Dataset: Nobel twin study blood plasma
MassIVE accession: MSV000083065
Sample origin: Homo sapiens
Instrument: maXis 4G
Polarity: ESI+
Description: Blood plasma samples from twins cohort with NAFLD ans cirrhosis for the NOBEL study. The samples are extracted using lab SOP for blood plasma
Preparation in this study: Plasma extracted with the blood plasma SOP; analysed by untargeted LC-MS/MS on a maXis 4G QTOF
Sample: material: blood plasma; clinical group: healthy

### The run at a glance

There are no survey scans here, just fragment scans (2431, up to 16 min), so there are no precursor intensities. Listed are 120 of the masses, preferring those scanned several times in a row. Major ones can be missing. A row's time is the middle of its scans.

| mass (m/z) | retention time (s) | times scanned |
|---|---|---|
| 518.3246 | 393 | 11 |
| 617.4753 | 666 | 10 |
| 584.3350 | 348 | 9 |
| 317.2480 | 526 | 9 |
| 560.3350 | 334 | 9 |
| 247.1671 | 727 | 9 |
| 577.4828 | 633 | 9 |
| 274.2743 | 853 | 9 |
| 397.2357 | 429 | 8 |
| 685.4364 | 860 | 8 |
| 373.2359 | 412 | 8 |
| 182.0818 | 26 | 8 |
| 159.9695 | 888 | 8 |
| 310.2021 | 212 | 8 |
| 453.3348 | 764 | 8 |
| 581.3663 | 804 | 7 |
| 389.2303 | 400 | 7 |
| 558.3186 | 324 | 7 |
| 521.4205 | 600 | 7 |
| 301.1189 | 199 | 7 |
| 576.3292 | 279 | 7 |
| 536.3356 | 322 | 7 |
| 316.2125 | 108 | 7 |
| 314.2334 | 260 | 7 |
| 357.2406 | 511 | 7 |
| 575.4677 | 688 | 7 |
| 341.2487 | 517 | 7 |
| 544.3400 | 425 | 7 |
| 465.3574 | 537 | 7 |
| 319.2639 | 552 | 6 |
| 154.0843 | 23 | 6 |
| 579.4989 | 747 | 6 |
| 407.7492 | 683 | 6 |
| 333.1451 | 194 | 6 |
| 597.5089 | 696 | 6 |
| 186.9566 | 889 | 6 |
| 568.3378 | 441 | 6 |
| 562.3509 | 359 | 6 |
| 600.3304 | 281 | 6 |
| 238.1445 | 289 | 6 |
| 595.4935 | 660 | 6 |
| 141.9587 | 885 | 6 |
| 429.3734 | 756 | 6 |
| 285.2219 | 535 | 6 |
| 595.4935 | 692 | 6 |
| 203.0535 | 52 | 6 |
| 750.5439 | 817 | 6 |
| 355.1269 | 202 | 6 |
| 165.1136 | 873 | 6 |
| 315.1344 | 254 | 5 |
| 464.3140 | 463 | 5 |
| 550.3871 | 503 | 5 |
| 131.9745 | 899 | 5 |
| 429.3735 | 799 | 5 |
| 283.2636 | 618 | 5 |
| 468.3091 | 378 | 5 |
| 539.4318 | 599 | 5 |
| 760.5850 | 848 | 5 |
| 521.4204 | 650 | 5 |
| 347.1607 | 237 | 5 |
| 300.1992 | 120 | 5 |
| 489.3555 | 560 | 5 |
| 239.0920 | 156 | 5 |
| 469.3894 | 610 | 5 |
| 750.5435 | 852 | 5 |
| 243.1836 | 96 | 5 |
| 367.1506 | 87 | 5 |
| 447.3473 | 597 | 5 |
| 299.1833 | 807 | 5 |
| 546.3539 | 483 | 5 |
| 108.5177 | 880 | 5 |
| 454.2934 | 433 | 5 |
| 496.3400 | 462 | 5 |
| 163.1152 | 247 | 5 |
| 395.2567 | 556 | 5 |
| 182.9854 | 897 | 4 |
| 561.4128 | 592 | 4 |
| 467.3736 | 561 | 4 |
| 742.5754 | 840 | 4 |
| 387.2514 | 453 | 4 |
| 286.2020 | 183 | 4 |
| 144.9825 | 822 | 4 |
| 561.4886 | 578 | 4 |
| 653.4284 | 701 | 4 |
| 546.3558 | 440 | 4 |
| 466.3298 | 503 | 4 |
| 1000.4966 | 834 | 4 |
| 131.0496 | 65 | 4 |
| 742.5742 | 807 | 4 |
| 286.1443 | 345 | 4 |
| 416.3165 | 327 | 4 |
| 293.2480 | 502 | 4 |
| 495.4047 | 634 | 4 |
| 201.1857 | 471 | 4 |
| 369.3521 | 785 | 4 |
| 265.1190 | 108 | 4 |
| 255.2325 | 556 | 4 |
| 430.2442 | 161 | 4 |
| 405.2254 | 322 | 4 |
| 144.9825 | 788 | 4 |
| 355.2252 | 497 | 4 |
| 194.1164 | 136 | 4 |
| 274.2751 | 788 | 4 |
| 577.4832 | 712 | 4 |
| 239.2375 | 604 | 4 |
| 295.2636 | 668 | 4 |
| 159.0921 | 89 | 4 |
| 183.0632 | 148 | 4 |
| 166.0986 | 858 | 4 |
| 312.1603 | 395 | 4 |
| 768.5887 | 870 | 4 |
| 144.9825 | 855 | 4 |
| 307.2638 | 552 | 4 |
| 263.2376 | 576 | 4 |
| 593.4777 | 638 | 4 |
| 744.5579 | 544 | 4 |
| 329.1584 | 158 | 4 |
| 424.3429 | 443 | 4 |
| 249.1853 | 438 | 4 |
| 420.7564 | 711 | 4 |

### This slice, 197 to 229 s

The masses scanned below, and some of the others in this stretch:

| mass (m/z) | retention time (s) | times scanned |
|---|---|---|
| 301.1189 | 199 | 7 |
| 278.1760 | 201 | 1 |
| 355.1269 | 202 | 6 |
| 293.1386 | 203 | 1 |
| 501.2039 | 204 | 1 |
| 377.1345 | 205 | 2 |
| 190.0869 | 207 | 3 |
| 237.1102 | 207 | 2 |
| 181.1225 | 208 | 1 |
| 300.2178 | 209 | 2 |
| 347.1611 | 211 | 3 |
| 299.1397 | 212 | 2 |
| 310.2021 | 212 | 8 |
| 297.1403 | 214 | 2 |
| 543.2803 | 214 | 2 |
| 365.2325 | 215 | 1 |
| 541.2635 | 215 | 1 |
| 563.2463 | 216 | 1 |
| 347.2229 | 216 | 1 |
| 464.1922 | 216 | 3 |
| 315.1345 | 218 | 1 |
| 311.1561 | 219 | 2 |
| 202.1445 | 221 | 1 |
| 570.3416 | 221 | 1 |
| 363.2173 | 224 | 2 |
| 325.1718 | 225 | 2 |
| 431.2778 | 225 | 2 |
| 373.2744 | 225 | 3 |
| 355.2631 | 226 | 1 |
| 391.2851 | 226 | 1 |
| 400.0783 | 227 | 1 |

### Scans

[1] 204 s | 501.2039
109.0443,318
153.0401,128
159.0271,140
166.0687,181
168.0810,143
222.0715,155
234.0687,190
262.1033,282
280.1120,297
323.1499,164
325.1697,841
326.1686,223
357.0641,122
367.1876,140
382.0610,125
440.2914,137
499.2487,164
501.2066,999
Peaks explained: 325.1697 C23H21N2+, 262.1033 C18H13FN+, 222.0715 C15H9FN+, 109.0443 C7H6F+. Ion C26H30FN2O7+, likely [M+H]+ of C26H29FN2O7; structure open. (p = 0.74).
Structure candidates for C26H29FN2O7 [M+H]+, most likely first: CN(C)CCC=C(c1ccc(F)cc1)c1ccc(C#N)cc1COC1OC(C(=O)O)C(O)C(O)C1O (in silico) (0.11); something else (0.89)

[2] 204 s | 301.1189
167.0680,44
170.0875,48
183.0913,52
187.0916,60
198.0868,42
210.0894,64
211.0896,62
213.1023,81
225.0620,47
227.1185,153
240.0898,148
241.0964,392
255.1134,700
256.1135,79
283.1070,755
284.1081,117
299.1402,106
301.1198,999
Fragment formulas: 283.1070 C16H15N2O3+, 255.1134 C15H15N2O2+. Ion formula C16H17N2O4+; adduct and structure open. (p = 0.98)

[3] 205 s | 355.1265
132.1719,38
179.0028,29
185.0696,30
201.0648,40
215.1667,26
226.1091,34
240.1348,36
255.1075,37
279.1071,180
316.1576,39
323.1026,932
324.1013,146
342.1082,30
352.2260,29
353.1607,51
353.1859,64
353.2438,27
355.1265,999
Ion C17H20N2NaO5+, likely [M+Na]+ of C17H20N2O5; structure open. Another ion of the same compound would help confirm this. (p = 0.90)

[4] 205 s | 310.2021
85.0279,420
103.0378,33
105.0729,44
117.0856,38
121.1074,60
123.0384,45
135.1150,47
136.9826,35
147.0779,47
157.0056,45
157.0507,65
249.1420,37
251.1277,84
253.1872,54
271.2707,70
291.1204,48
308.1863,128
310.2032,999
Fragments: 251.1277 C14H19O4+, 85.0279 C4H5O2+. [M+H]+ of CAR 10:3, C17H27NO4 (rule-based lipid annotation). The chain is known only by its carbons and double bonds.

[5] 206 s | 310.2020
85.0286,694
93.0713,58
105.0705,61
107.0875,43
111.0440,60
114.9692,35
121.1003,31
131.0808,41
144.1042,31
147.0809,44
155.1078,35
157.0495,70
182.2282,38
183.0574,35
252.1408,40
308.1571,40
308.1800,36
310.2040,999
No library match. Candidate ion formulas, none certain: C17H28NO4+, score 0.63. If C17H28NO4+: peaks explained: 157.0495 C7H9O4+, 105.0705 C8H9+, 85.0286 C4H5O2+.

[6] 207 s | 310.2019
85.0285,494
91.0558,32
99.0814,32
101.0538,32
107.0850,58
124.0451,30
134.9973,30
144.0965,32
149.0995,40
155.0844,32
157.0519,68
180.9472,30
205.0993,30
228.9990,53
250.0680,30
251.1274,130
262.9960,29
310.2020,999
Assigned product ions: 251.1274 C14H19O4+, 107.0850 C8H11+, 99.0814 C6H11O+, 85.0285 C4H5O2+. Ion C17H28NO4+, likely [M+H]+ of C17H27NO4; structure open. (p = 0.80)

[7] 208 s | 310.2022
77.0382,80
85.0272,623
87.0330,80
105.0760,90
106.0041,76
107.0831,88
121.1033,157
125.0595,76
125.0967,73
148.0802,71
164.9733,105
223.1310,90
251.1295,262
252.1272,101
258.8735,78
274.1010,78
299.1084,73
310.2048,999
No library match. Formula: undetermined. Losses from the precursor: C3H9N to 251.1295. Small ions: 125.0967 C8H13O+, 77.0382 C6H5+.

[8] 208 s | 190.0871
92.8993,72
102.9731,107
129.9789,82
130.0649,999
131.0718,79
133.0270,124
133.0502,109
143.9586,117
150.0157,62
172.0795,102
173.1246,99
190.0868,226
Ion C11H12NO2+, likely [M+H]+ of C11H11NO2; structure open. (p = 0.97). Likely class: Indoles and derivatives.
Structure candidates for C11H11NO2 [M+H]+, most likely first: Indole-3-propionic acid, O=C(O)CCc1c[nH]c2ccccc12 (0.42); something else (0.58)

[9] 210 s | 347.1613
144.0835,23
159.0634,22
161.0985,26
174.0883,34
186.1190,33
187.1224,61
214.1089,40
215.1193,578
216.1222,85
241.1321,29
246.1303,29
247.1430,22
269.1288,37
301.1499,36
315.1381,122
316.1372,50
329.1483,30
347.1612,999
Best ion formula, uncertain: C18H23N2O5+. This scan alone may not settle the call. (p = 0.80)

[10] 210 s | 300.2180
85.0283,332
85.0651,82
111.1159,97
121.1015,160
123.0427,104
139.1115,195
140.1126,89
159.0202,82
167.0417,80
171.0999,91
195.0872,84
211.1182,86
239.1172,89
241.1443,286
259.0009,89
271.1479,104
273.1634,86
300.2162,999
Fragment formulas: 241.1443 C13H21O4+, 139.1115 C9H15O+, 85.0283 C4H5O2+. Best ion formula, uncertain: C16H30NO4+.

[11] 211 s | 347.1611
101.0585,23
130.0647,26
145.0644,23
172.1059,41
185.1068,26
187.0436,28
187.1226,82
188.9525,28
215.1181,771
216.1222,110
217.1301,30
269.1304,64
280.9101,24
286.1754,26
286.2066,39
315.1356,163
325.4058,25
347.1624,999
Peaks explained: 315.1356 C17H19N2O4+, 269.1304 C16H17N2O2+, 215.1181 C13H15N2O+, 187.1226 C12H15N2+. Ion C18H23N2O5+, likely [M+H]+ of C18H22N2O5; structure open. (p = 0.85)

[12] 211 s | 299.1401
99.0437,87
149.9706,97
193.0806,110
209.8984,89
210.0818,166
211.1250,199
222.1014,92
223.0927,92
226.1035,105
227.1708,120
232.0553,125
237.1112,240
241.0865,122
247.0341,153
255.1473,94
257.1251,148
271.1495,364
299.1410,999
Best ion formula, uncertain: C17H19N2O3+. This scan alone may not settle the call.

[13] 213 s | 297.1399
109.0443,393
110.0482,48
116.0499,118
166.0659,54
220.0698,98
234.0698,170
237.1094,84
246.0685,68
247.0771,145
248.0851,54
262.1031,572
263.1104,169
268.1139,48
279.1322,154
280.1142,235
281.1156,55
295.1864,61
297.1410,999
Assigned ions: 280.1142 C18H15FNO+, 262.1031 C18H13FN+, 109.0443 C7H6F+. Tentatively Didesmethyl-citalopram, N#Cc1ccc2c(c1)COC2(CCCN)c1ccc(F)cc1 (C18H17FN2O, [M+H]+). (p = 0.65).
Structure candidates for C18H17FN2O [M+H]+, most likely first: Didesmethyl-citalopram, N#Cc1ccc2c(c1)COC2(CCCN)c1ccc(F)cc1 (0.65); [C-]#[N+]c1ccc2c(c1)COC2(CCCN)c1ccc(F)cc1 (0.12); something else (0.23)

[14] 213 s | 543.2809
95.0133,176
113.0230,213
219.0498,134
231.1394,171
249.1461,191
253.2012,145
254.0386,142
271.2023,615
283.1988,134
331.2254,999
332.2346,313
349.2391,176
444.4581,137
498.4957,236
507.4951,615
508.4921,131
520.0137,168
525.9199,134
Fragment formulas: 349.2391 C21H33O4+, 231.1394 C15H19O2+, 113.0230 C5H5O3+, 95.0133 C5H3O2+. Best ion formula, uncertain: C27H43O11+. Some main peaks are unassigned, so the spectrum may be mixed.

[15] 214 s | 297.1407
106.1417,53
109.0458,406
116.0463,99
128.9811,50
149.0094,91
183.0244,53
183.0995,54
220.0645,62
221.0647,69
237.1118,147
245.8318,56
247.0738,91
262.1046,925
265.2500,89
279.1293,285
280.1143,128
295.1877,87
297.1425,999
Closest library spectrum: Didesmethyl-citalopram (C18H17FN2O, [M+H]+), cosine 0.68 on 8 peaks; too weak to name it. Candidate ion formulas, none certain: C18H18FN2O+, score 0.63. If right, neutral C18H17FN2O, [M+H]+. If C18H18FN2O+: peaks explained: 279.1293 C18H16FN2+, 262.1046 C18H13FN+, 109.0458 C7H6F+. Losses from the precursor: NH3 to 280.1143, H2O to 279.1293, H2O + NH3 to 262.1046.

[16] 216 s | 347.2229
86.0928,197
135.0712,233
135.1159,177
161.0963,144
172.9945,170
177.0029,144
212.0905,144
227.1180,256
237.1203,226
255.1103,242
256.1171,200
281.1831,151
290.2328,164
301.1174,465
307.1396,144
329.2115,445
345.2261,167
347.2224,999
Assigned product ions: 329.2115 C21H29O3+, 161.0963 C11H13O+. Best ion formula, uncertain: C21H31O4+. Some main peaks are unassigned, so the spectrum may be mixed.

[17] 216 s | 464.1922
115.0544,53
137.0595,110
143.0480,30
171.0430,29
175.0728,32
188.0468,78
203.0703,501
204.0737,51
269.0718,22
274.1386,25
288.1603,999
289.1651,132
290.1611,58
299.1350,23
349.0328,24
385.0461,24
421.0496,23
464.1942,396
Ion C23H30NO9+, likely [M+H]+ of C23H29NO9; structure open. (p = 0.94). Likely class: Organooxygen compounds.
Structure candidates for C23H29NO9 [M+H]+, most likely first: COc1cc(C=CC=CC(=O)N2CCCCC2)ccc1OC1OC(C(=O)O)C(O)C(O)C1O (in silico) (0.21); COc1ccc(C=CC=CC(=O)N2CCCCC2)cc1OC1OC(C(=O)O)C(O)C(O)C1O (in silico) (0.03); something else (0.76)

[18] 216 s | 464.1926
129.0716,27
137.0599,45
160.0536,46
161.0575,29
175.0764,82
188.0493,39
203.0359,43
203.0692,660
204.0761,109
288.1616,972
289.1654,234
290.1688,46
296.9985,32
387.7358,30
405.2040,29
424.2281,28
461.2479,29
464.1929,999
Best ion formula, uncertain: C23H30NO9+. This scan alone may not settle the call.

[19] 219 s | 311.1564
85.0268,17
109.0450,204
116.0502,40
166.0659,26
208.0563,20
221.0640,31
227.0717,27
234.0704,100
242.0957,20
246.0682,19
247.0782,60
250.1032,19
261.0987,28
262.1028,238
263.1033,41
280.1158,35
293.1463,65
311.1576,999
Fragments: 293.1463 C19H18FN2+, 262.1028 C18H13FN+, 208.0563 C14H7FN+, 109.0450 C7H6F+. N-desmethyl-citalopram, CNCCCC1(c2ccc(F)cc2)OCc2cc(C#N)ccc21; C19H19FN2O, [M+H]+. No standard was run. (p = 0.91). Likely class: Benzene and substituted derivatives.
Structure candidates for C19H19FN2O [M+H]+, most likely first: N-desmethyl-citalopram, CNCCCC1(c2ccc(F)cc2)OCc2cc(C#N)ccc21 (0.91); something else (0.09)

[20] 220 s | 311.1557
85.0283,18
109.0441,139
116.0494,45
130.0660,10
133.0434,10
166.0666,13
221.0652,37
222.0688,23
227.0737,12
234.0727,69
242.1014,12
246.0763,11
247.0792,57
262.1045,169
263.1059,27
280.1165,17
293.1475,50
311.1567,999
Fragment formulas: 262.1045 C18H13FN+, 234.0727 C16H9FN+, 109.0441 C7H6F+. N-desmethyl-citalopram, CNCCCC1(c2ccc(F)cc2)OCc2cc(C#N)ccc21; C19H19FN2O, [M+H]+. No standard was run. (p = 0.91). Likely class: Benzene and substituted derivatives.
Structure candidates for C19H19FN2O [M+H]+, most likely first: N-desmethyl-citalopram, CNCCCC1(c2ccc(F)cc2)OCc2cc(C#N)ccc21 (0.91); something else (0.09)

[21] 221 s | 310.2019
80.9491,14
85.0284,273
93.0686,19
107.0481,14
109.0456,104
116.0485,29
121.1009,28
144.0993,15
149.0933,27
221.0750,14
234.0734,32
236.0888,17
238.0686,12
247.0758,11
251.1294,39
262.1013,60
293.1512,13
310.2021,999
Assigned ions: 251.1294 C14H19O4+, 85.0284 C4H5O2+. Ion formula C17H28NO4+; adduct and structure open. (p = 0.99)

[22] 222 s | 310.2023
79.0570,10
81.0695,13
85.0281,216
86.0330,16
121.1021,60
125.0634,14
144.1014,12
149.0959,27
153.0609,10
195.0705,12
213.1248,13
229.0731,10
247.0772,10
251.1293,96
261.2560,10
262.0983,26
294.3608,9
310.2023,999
Peaks explained: 251.1293 C14H19O4+, 149.0959 C10H13O+, 144.1014 C7H14NO2+, 121.1021 C9H13+, 85.0281 C4H5O2+, 81.0695 C6H9+. Fragments are those of a acylcarnitine. Mass fits CAR 10:3, C17H27NO4, as [M+H]+.

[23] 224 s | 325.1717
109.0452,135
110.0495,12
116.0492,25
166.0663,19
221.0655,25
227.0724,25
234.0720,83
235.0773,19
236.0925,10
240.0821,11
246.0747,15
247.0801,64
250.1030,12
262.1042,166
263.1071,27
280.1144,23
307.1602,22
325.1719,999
C20H21FN2O, seen as [M+H]+. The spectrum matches Citalopram, c12cc(C#N)ccc1C(CCCN(C)C)(c1ccc(F)cc1)OC2 (MSI level 2). No standard was run, so an isomer is possible.

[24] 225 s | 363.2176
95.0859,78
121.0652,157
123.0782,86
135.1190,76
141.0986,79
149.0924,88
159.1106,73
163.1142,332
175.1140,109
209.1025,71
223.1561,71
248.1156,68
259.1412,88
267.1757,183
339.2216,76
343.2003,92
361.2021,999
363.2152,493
Fragment formulas: 267.1757 C19H23O+, 121.0652 C8H9O+, 95.0859 C7H11+. Best ion formula, uncertain: C21H31O5+.

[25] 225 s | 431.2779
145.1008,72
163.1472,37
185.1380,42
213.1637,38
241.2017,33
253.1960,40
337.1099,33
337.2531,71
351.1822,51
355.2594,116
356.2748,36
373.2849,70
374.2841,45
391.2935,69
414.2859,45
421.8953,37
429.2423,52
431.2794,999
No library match. Formula: undetermined. Small ions: 145.1008 C11H13+.

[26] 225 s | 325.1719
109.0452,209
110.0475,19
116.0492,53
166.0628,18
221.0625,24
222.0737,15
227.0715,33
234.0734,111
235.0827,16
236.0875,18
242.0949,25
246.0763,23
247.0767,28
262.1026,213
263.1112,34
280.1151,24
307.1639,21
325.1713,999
Tentatively Citalopram, CN(C)CCCC1(c2ccc(F)cc2)OCc2cc(C#N)ccc21 (C20H21FN2O, [M+H]+). This scan alone may not settle the call. (p = 0.54).
Structure candidates for C20H21FN2O [M+H]+, most likely first: Citalopram, CN(C)CCCC1(c2ccc(F)cc2)OCc2cc(C#N)ccc21 (0.54); something else (0.46)

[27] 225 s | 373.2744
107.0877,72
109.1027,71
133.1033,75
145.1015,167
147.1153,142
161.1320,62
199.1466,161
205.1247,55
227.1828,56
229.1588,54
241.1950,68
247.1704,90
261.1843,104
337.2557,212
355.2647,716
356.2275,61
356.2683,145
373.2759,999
Fragments: 355.2647 C24H35O2+, 261.1843 C17H25O2+, 145.1015 C11H13+. Ion formula C24H37O3+; adduct and structure open. (p = 1.00)

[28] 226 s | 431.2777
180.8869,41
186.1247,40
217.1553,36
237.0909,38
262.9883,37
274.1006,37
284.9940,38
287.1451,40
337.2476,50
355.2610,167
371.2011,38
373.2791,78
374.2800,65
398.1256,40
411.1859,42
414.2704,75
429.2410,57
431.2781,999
Best ion formula, uncertain: C24H40NaO5+.

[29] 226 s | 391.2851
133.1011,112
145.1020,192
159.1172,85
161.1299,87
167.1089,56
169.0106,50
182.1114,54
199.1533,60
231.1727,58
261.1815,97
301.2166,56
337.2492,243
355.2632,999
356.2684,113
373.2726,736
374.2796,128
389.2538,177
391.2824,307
Peaks explained: 373.2726 C24H37O3+, 355.2632 C24H35O2+, 301.2166 C20H29O2+, 159.1172 C12H15+, 145.1020 C11H13+, 133.1011 C10H13+. Ion formula C24H39O4+; adduct and structure open. (p = 1.00)

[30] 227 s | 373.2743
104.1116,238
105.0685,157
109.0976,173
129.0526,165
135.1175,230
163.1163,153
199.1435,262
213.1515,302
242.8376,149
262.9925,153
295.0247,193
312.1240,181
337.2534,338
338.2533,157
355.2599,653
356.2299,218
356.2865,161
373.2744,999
Peaks explained: 337.2534 C24H33O+, 135.1175 C10H15+. Ion formula C24H37O3+; adduct and structure open. Some main peaks are unassigned, so the spectrum may be mixed.

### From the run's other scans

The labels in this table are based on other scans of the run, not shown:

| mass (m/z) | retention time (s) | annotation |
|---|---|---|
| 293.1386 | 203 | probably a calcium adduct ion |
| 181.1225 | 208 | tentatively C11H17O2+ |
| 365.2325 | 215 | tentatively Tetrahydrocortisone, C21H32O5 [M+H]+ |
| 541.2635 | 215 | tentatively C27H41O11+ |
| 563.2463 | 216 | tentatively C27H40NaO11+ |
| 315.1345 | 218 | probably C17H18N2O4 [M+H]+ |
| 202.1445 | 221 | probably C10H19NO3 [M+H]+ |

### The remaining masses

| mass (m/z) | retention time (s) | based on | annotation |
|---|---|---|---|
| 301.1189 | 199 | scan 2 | C16H17N2O4+ |
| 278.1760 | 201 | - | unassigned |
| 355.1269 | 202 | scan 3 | probably C17H20N2O5 [M+Na]+ |
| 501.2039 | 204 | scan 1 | probably C26H29FN2O7 [M+H]+ |
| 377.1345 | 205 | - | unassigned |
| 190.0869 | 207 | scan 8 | probably C11H11NO2 [M+H]+ |
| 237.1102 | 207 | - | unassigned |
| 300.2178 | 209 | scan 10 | tentatively C16H30NO4+ |
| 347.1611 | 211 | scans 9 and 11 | probably C18H22N2O5 [M+H]+ |
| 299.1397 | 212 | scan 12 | tentatively C17H19N2O3+ |
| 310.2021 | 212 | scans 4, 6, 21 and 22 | CAR 10:3, C17H27NO4 [M+H]+ |
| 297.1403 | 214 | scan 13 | tentatively Didesmethyl-citalopram, C18H17FN2O [M+H]+ |
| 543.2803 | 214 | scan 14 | tentatively C27H43O11+ (the spectrum may be mixed) |
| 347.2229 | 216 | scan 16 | tentatively C21H31O4+ (the spectrum may be mixed) |
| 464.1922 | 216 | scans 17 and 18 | probably C23H29NO9 [M+H]+ |
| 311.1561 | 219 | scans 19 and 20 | N-desmethyl-citalopram, C19H19FN2O [M+H]+ |
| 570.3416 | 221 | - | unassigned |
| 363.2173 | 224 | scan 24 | tentatively C21H31O5+ |
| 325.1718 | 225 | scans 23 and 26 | putatively Citalopram, C20H21FN2O [M+H]+ |
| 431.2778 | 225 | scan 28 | tentatively C24H40NaO5+ |
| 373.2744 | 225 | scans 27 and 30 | C24H37O3+ |
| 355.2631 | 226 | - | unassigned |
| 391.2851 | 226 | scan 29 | C24H39O4+ |
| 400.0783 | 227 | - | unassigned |